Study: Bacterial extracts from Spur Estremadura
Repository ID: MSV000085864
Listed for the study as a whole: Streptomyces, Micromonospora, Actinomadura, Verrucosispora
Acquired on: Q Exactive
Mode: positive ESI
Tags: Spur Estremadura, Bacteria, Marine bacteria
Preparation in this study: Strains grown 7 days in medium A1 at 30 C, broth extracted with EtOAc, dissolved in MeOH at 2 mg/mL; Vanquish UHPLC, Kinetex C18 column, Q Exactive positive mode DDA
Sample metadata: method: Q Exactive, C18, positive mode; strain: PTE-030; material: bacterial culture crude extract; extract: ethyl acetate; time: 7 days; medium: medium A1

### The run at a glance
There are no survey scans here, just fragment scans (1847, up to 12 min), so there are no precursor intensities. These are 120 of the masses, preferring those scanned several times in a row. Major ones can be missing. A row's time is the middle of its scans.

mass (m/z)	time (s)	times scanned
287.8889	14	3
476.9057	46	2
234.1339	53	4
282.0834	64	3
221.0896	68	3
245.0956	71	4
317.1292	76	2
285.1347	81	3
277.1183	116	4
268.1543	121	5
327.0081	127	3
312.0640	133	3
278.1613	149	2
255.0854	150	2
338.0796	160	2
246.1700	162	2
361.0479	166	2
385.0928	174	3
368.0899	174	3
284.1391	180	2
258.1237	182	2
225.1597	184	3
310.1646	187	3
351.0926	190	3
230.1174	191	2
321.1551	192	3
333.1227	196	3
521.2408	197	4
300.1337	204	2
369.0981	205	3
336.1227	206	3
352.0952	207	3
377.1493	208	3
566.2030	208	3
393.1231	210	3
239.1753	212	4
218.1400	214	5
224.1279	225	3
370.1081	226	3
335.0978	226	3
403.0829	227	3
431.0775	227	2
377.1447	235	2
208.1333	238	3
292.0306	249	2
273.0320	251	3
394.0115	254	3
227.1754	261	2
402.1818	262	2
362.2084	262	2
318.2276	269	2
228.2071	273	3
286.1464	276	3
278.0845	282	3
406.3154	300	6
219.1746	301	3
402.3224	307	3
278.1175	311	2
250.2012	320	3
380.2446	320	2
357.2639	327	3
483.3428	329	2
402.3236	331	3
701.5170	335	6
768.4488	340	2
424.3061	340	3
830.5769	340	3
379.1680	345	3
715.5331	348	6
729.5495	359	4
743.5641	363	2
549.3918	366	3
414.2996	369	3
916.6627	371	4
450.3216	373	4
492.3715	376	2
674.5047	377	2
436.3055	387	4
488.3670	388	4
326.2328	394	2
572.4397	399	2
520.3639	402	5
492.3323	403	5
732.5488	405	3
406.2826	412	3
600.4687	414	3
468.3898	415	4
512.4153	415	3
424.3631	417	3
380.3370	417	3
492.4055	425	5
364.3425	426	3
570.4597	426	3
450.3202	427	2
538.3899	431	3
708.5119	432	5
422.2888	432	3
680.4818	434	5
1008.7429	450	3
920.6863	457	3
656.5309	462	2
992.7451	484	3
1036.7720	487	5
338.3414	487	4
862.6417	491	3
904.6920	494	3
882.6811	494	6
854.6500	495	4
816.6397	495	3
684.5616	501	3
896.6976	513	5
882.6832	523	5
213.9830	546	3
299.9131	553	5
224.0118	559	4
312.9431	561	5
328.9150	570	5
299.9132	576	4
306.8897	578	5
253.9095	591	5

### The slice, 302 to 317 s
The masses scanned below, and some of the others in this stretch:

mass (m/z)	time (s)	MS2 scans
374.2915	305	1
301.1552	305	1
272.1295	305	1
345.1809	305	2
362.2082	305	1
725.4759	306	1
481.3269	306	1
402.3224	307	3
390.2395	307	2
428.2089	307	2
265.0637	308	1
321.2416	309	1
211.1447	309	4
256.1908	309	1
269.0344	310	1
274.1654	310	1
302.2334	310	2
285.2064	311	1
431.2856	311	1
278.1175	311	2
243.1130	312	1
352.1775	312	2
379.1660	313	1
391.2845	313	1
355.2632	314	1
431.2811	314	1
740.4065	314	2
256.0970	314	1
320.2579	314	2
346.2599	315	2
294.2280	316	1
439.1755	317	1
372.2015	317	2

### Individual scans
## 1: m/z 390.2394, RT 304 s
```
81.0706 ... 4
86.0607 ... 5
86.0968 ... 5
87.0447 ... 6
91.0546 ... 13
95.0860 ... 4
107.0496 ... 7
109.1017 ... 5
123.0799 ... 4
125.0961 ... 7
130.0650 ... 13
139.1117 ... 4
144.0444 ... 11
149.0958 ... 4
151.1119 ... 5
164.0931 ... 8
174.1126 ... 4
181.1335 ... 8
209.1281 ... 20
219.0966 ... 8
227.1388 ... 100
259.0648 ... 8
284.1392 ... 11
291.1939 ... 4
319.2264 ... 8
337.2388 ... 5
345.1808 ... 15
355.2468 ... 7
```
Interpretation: Tentative composition C21H32N3O4+. Confidence 0.50.
Peak formulas, by exact mass: 81.0706: C6H9+ | 86.0607: C4H8NO+ | 86.0968: C5H12N+ | 87.0447: C4H7O2+ | 91.0546: C7H7+ | 95.0860: C7H11+ | 107.0496: C7H7O+ | 109.1017: C8H13+ | 123.0799: C8H11O+ | 125.0961: C8H13O+ | 130.0650: C9H8N+ | 144.0444: C9H6NO+ | 149.0958: C10H13O+ | 151.1119: C10H15O+ | 181.1335: C10H17N2O+ | 209.1281: C11H17N2O2+ (C10H15NO2 lost) | 227.1388: C11H19N2O3+ (C10H13NO lost) | 284.1392: C18H20O3+• | 319.2264: C20H31O3+ (CHN3O lost) | 345.1808: C19H25N2O4+ (C2H7N lost)

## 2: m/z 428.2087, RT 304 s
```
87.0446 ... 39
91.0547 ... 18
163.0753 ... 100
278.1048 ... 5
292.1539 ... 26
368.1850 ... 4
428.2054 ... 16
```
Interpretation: Formula candidates: C24H30NO6+ 0.18; C21H34NO6S+ 0.11. By mass alone: 91.0547 C7H7+, 87.0446 C4H7O2+. Commonly read as 91.0547 (benzyl or tropylium), though other structures fit.

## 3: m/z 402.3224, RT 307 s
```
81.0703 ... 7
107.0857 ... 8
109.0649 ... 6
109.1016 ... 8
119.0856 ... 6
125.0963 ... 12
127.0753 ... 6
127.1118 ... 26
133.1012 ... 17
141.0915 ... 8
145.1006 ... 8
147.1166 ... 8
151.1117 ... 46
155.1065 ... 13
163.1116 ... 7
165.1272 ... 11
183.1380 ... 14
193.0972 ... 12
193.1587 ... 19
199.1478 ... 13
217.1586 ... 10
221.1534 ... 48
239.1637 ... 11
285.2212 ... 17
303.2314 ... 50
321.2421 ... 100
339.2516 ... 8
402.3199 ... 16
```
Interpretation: Tentative composition C22H44NO5+. This scan alone may not settle the call. Confidence 0.89.
Peak formulas, by exact mass: 81.0703: C6H9+ | 107.0857: C8H11+ | 109.0649: C7H9O+ | 109.1016: C8H13+ | 119.0856: C9H11+ | 125.0963: C8H13O+ | 127.0753: C7H11O2+ | 127.1118: C8H15O+ | 133.1012: C10H13+ | 141.0915: C8H13O2+ | 145.1006: C11H13+ | 147.1166: C11H15+ | 151.1117: C10H15O+ | 155.1065: C9H15O2+ | 163.1116: C11H15O+ | 165.1272: C11H17O+ | 183.1380: C11H19O2+ | 193.1587: C13H21O+ | 199.1478: C15H19+ | 217.1586: C15H21O+ | 221.1534: C14H21O2+ | 285.2212: C20H29O+ | 303.2314: C20H31O2+ | 321.2421: C20H33O3+ | 339.2516: C20H35O4+ | 402.3199: C22H44NO5+ precursor

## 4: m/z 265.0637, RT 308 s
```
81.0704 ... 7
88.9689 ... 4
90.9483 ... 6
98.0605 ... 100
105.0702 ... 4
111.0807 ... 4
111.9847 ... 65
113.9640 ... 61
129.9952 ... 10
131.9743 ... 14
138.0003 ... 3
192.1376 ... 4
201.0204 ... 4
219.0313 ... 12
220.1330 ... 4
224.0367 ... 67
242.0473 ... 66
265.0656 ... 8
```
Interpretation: By mass alone: 98.0605 C5H8NO+, 81.0704 C6H9+.

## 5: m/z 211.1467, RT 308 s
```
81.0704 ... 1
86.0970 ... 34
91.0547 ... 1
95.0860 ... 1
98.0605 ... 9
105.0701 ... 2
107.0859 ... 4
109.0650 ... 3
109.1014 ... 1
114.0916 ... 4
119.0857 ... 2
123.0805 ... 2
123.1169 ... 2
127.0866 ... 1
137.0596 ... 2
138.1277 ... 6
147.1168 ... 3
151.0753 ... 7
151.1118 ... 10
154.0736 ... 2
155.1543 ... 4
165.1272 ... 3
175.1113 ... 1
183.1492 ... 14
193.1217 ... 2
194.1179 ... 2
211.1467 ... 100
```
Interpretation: By mass alone: 147.1168 C11H15+, 123.1169 C9H15+, 107.0859 C8H11+, 105.0701 C8H9+.

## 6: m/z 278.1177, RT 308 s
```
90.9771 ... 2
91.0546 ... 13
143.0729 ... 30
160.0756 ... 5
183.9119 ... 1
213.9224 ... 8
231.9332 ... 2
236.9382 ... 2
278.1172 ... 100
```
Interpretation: C18H16NO2+; most likely C18H15NO2 as [M+H]+. No structure assigned. Confidence 0.88.
Peak formulas, by exact mass: 91.0546: C7H7+ (C11H9NO2 lost) | 143.0729: C10H9N+• | 160.0756: C10H10NO+ (C8H6O lost) | 278.1172: C18H16NO2+ precursor

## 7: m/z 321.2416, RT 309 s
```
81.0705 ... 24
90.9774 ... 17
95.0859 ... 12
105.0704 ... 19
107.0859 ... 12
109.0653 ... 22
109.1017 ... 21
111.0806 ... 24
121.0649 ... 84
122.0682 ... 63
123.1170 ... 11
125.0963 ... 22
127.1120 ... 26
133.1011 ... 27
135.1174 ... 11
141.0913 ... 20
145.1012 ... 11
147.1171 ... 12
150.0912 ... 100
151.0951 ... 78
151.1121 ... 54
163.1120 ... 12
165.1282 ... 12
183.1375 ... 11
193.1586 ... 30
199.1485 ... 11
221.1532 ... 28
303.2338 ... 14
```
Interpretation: C20H33O3+; most likely C20H32O3 as [M+H]+. No structure assigned. Confidence 0.76.
Peak formulas, by exact mass: 81.0705: C6H9+ | 95.0859: C7H11+ | 105.0704: C8H9+ | 107.0859: C8H11+ | 109.0653: C7H9O+ | 109.1017: C8H13+ | 111.0806: C7H11O+ | 121.0649: C8H9O+ | 123.1170: C9H15+ (C11H18O3 lost) | 125.0963: C8H13O+ (C12H20O2 lost) | 127.1120: C8H15O+ (C12H18O2 lost) | 133.1011: C10H13+ (C10H20O3 lost) | 135.1174: C10H15+ (C10H18O3 lost) | 141.0913: C8H13O2+ (C12H20O lost) | 145.1012: C11H13+ (C9H20O3 lost) | 147.1171: C11H15+ (C9H18O3 lost) | 151.1121: C10H15O+ (C10H18O2 lost) | 163.1120: C11H15O+ (C9H18O2 lost) | 165.1282: C11H17O+ (C9H16O2 lost) | 183.1375: C11H19O2+ (C9H14O lost) | 193.1586: C13H21O+ (C7H12O2 lost) | 221.1532: C14H21O2+ (C6H12O lost)

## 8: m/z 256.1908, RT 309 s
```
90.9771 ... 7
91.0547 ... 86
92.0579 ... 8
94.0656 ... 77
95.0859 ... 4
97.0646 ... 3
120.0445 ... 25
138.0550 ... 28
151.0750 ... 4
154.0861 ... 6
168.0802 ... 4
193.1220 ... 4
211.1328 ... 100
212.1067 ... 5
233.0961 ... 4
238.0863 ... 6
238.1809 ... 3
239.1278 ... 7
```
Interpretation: Tentative composition C14H26NO3+. Confidence 0.89.
Peak formulas, by exact mass: 91.0547: C7H7+ | 94.0656: C6H8N+ (C8H18O3 lost) | 95.0859: C7H11+ (C7H15NO3 lost) | 120.0445: C7H6NO+ | 138.0550: C7H8NO2+ | 154.0861: C8H12NO2+ (C6H14O lost) | 211.1328: C12H19O3+ (C2H7N lost)

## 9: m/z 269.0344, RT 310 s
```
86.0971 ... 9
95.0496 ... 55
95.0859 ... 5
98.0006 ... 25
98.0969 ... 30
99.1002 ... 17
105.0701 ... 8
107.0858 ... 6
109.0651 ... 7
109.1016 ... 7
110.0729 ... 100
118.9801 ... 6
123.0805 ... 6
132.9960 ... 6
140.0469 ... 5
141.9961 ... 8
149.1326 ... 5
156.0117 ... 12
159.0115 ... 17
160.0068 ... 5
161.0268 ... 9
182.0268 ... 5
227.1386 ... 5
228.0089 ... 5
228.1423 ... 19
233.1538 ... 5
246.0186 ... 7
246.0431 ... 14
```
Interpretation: By mass alone: 109.0651 C7H9O+, 105.0701 C8H9+, 95.0496 C6H7O+.

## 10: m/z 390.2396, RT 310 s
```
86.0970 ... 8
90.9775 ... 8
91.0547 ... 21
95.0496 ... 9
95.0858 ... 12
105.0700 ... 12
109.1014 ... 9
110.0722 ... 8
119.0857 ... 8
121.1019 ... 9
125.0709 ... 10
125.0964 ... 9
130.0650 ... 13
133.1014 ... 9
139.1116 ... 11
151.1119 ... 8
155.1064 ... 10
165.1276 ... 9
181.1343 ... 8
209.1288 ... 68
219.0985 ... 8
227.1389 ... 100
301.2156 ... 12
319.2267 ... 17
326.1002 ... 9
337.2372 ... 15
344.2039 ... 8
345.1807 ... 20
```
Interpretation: Formula candidates: C21H32N3O4+ 0.11. Precursor loses C2H7N to 345.1807. By mass alone: 165.1276 C11H17O+, 151.1119 C10H15O+, 133.1014 C10H13+, 130.0650 C9H8N+, 125.0964 C8H13O+, 121.1019 C9H13+, 119.0857 C9H11+, 109.1014 C8H13+, 105.0700 C8H9+, 95.0858 C7H11+, 95.0496 C6H7O+, 91.0547 C7H7+, 86.0970 C5H12N+. Commonly read as 91.0547 (benzyl or tropylium), though other structures fit.

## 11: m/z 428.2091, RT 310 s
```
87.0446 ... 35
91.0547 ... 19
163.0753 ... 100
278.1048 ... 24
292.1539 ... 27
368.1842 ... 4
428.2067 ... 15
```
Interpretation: Formula candidates: C21H34NO6S+ 0.27. By mass alone: 91.0547 C7H7+, 87.0446 C4H7O2+. Commonly read as 91.0547 (benzyl or tropylium), though other structures fit.

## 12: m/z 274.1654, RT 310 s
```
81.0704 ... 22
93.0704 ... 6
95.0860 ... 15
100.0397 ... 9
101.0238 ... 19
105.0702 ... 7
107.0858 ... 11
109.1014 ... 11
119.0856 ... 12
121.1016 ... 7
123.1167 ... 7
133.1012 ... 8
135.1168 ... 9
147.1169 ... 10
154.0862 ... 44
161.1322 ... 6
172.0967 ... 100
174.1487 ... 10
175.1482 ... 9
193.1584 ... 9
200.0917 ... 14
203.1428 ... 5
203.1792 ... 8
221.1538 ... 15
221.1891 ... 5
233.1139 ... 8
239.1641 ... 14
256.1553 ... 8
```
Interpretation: C13H24NO5+; most likely C13H23NO5 as [M+H]+. No structure assigned. Confidence 0.72.
Peak formulas, by exact mass: 81.0704: C6H9+ (C7H15NO5 lost) | 93.0704: C7H9+ (C6H15NO5 lost) | 95.0860: C7H11+ (C6H13NO5 lost) | 100.0397: C4H6NO2+ (C9H18O3 lost) | 101.0238: C4H5O3+ (C9H19NO2 lost) | 105.0702: C8H9+ | 107.0858: C8H11+ (C5H13NO5 lost) | 109.1014: C8H13+ (C5H11NO5 lost) | 119.0856: C9H11+ | 121.1016: C9H13+ (C4H11NO5 lost) | 123.1167: C9H15+ (C4H9NO5 lost) | 133.1012: C10H13+ | 135.1168: C10H15+ (C3H9NO5 lost) | 147.1169: C11H15+ | 154.0862: C8H12NO2+ (C5H12O3 lost) | 161.1322: C12H17+ | 172.0967: C8H14NO3+ (C5H10O2 lost) | 174.1487: C9H20NO2+ (C4H4O3 lost) | 200.0917: C9H14NO4+ (C4H10O lost) | 256.1553: C13H22NO4+ (H2O lost)

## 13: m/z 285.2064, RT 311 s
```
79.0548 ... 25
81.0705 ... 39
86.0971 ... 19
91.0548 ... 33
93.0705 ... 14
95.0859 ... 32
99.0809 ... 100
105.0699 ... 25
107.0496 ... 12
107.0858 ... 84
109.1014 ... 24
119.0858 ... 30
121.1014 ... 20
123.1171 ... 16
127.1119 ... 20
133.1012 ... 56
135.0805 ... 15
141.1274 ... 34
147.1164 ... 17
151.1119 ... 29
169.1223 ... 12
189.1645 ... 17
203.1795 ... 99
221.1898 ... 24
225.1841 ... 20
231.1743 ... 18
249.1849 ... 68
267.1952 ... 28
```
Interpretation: C16H29O4+ fits the precursor's mass; [M+H]+ of C16H28O4. Structure not assigned.
Peak formulas, by exact mass: 79.0548: C6H7+ | 81.0705: C6H9+ | 91.0548: C7H7+ | 93.0705: C7H9+ (C9H20O4 lost) | 95.0859: C7H11+ (C9H18O4 lost) | 99.0809: C6H11O+ (C10H18O3 lost) | 105.0699: C8H9+ | 107.0496: C7H7O+ | 107.0858: C8H11+ (C8H18O4 lost) | 109.1014: C8H13+ (C8H16O4 lost) | 119.0858: C9H11+ | 121.1014: C9H13+ (C7H16O4 lost) | 123.1171: C9H15+ (C7H14O4 lost) | 127.1119: C8H15O+ (C8H14O3 lost) | 133.1012: C10H13+ | 135.0805: C9H11O+ | 141.1274: C9H17O+ (C7H12O3 lost) | 147.1164: C11H15+ | 151.1119: C10H15O+ (C6H14O3 lost) | 169.1223: C10H17O2+ (C6H12O2 lost) | 189.1645: C14H21+ | 203.1795: C15H23+ | 221.1898: C15H25O+ (CH2O2 + H2O lost) | 225.1841: C14H25O2+ (C2H4O2 lost) | 231.1743: C16H23O+ (3 H2O lost) | 249.1849: C16H25O2+ (2 H2O lost) | 267.1952: C16H27O3+ (H2O lost)

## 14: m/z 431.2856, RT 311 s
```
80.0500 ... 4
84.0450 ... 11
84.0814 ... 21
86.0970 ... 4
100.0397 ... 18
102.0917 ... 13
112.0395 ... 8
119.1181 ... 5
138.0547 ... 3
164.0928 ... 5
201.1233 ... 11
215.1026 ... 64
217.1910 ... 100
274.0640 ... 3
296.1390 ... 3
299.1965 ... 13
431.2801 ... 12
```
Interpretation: Formula candidates: C20H39N4O6+ 0.10. By mass alone: 112.0395 C5H6NO2+, 102.0917 C5H12NO+, 100.0397 C4H6NO2+, 84.0814 C5H10N+, 84.0450 C4H6NO+. Commonly read as 84.0814 (lysine or pipecolate immonium), though other structures fit.

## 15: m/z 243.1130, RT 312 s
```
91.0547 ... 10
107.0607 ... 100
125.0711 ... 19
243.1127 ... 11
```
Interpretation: C14H15N2O2+; most likely C14H14N2O2 as [M+H]+. No structure assigned. Confidence 0.93.
Peak formulas, by exact mass: 91.0547: C7H7+ (C7H8N2O2 lost) | 107.0607: C6H7N2+ (C8H8O2 lost) | 125.0711: C6H9N2O+ (C8H6O lost) | 243.1127: C14H15N2O2+ precursor
Candidates for C14H14N2O2 [M+H]+, with the chance of each: 9% 2-(benzylamino)-2-pyridin-3-ylacetic acid, O=C(O)C(NCc1ccccc1)c1cccnc1 | 3% benzyl N-(4-aminophenyl)carbamate, Nc1ccc(NC(=O)OCc2ccccc2)cc1 | 88% none of these

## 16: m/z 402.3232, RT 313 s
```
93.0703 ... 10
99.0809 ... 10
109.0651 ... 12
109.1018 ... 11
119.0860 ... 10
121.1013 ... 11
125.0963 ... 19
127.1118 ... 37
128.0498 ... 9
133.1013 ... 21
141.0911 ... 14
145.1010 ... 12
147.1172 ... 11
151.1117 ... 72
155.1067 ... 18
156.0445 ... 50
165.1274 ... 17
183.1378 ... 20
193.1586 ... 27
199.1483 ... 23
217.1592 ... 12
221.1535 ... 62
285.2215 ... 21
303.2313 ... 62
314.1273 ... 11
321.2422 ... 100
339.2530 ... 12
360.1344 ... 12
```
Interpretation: Formula candidates: C22H44NO5+ 0.42. By mass alone: 165.1274 C11H17O+, 155.1067 C9H15O2+, 147.1172 C11H15+, 145.1010 C11H13+, 141.0911 C8H13O2+, 133.1013 C10H13+, 128.0498 C9H6N+, 127.1118 C8H15O+, 125.0963 C8H13O+, 121.1013 C9H13+, 119.0860 C9H11+, 109.1018 C8H13+, 109.0651 C7H9O+, 99.0809 C6H11O+, 93.0703 C7H9+.

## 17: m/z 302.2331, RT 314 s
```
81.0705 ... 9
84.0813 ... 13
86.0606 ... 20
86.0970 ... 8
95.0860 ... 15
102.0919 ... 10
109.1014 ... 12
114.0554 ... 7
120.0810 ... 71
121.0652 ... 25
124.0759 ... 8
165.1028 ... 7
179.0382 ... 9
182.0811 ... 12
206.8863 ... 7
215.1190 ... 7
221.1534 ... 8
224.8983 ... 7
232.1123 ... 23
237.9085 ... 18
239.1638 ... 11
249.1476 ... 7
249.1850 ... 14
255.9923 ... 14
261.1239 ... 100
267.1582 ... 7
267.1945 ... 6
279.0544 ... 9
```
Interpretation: Tentative composition C16H32NO4+. This spectrum alone may not be enough to confirm it. Confidence 0.68.
Peak formulas, by exact mass: 81.0705: C6H9+ | 95.0860: C7H11+ | 109.1014: C8H13+ (C8H19NO4 lost) | 121.0652: C8H9O+ | 221.1534: C14H21O2+ | 239.1638: C14H23O3+ | 249.1850: C16H25O2+ (2 H2O + NH3 lost) | 267.1945: C16H27O3+ (H2O + NH3 lost)

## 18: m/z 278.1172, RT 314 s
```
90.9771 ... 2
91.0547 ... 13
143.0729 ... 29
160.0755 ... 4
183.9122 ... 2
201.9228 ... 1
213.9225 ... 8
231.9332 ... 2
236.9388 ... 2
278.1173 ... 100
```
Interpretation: C18H16NO2+; most likely C18H15NO2 as [M+H]+. No structure assigned. Confidence 0.88.
Peak formulas, by exact mass: 91.0547: C7H7+ (C11H9NO2 lost) | 143.0729: C10H9N+• | 160.0755: C10H10NO+ (C8H6O lost) | 278.1173: C18H16NO2+ precursor

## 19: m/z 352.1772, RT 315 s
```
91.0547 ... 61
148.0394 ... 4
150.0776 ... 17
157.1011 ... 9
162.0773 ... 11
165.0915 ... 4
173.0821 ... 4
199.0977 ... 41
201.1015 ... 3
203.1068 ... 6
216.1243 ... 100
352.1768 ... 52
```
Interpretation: By mass alone: 157.1011 C12H13+, 91.0547 C7H7+. Commonly read as 91.0547 (benzyl or tropylium), though other structures fit.

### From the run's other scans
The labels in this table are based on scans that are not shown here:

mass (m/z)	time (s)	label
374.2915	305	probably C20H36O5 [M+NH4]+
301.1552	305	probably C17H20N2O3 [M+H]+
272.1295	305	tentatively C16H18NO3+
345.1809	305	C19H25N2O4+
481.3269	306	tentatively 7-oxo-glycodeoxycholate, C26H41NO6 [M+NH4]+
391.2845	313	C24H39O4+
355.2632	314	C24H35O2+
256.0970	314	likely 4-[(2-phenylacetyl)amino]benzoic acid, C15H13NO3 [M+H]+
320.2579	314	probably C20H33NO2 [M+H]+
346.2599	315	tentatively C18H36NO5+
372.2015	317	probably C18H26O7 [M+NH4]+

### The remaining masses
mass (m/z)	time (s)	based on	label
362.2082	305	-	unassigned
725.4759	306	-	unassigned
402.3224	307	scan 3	tentatively C22H44NO5+
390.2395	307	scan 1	tentatively C21H32N3O4+
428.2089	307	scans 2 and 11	unassigned
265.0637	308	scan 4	unassigned
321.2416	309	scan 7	probably C20H32O3 [M+H]+
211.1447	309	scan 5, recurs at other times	unassigned (perhaps background, or a peak's tail)
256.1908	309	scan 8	tentatively C14H26NO3+
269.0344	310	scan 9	unassigned
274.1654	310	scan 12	probably C13H23NO5 [M+H]+
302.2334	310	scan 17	tentatively C16H32NO4+
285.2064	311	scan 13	probably C16H28O4 [M+H]+
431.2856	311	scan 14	unassigned
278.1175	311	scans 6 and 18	probably C18H15NO2 [M+H]+
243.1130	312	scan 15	probably C14H14N2O2 [M+H]+
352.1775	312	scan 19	unassigned
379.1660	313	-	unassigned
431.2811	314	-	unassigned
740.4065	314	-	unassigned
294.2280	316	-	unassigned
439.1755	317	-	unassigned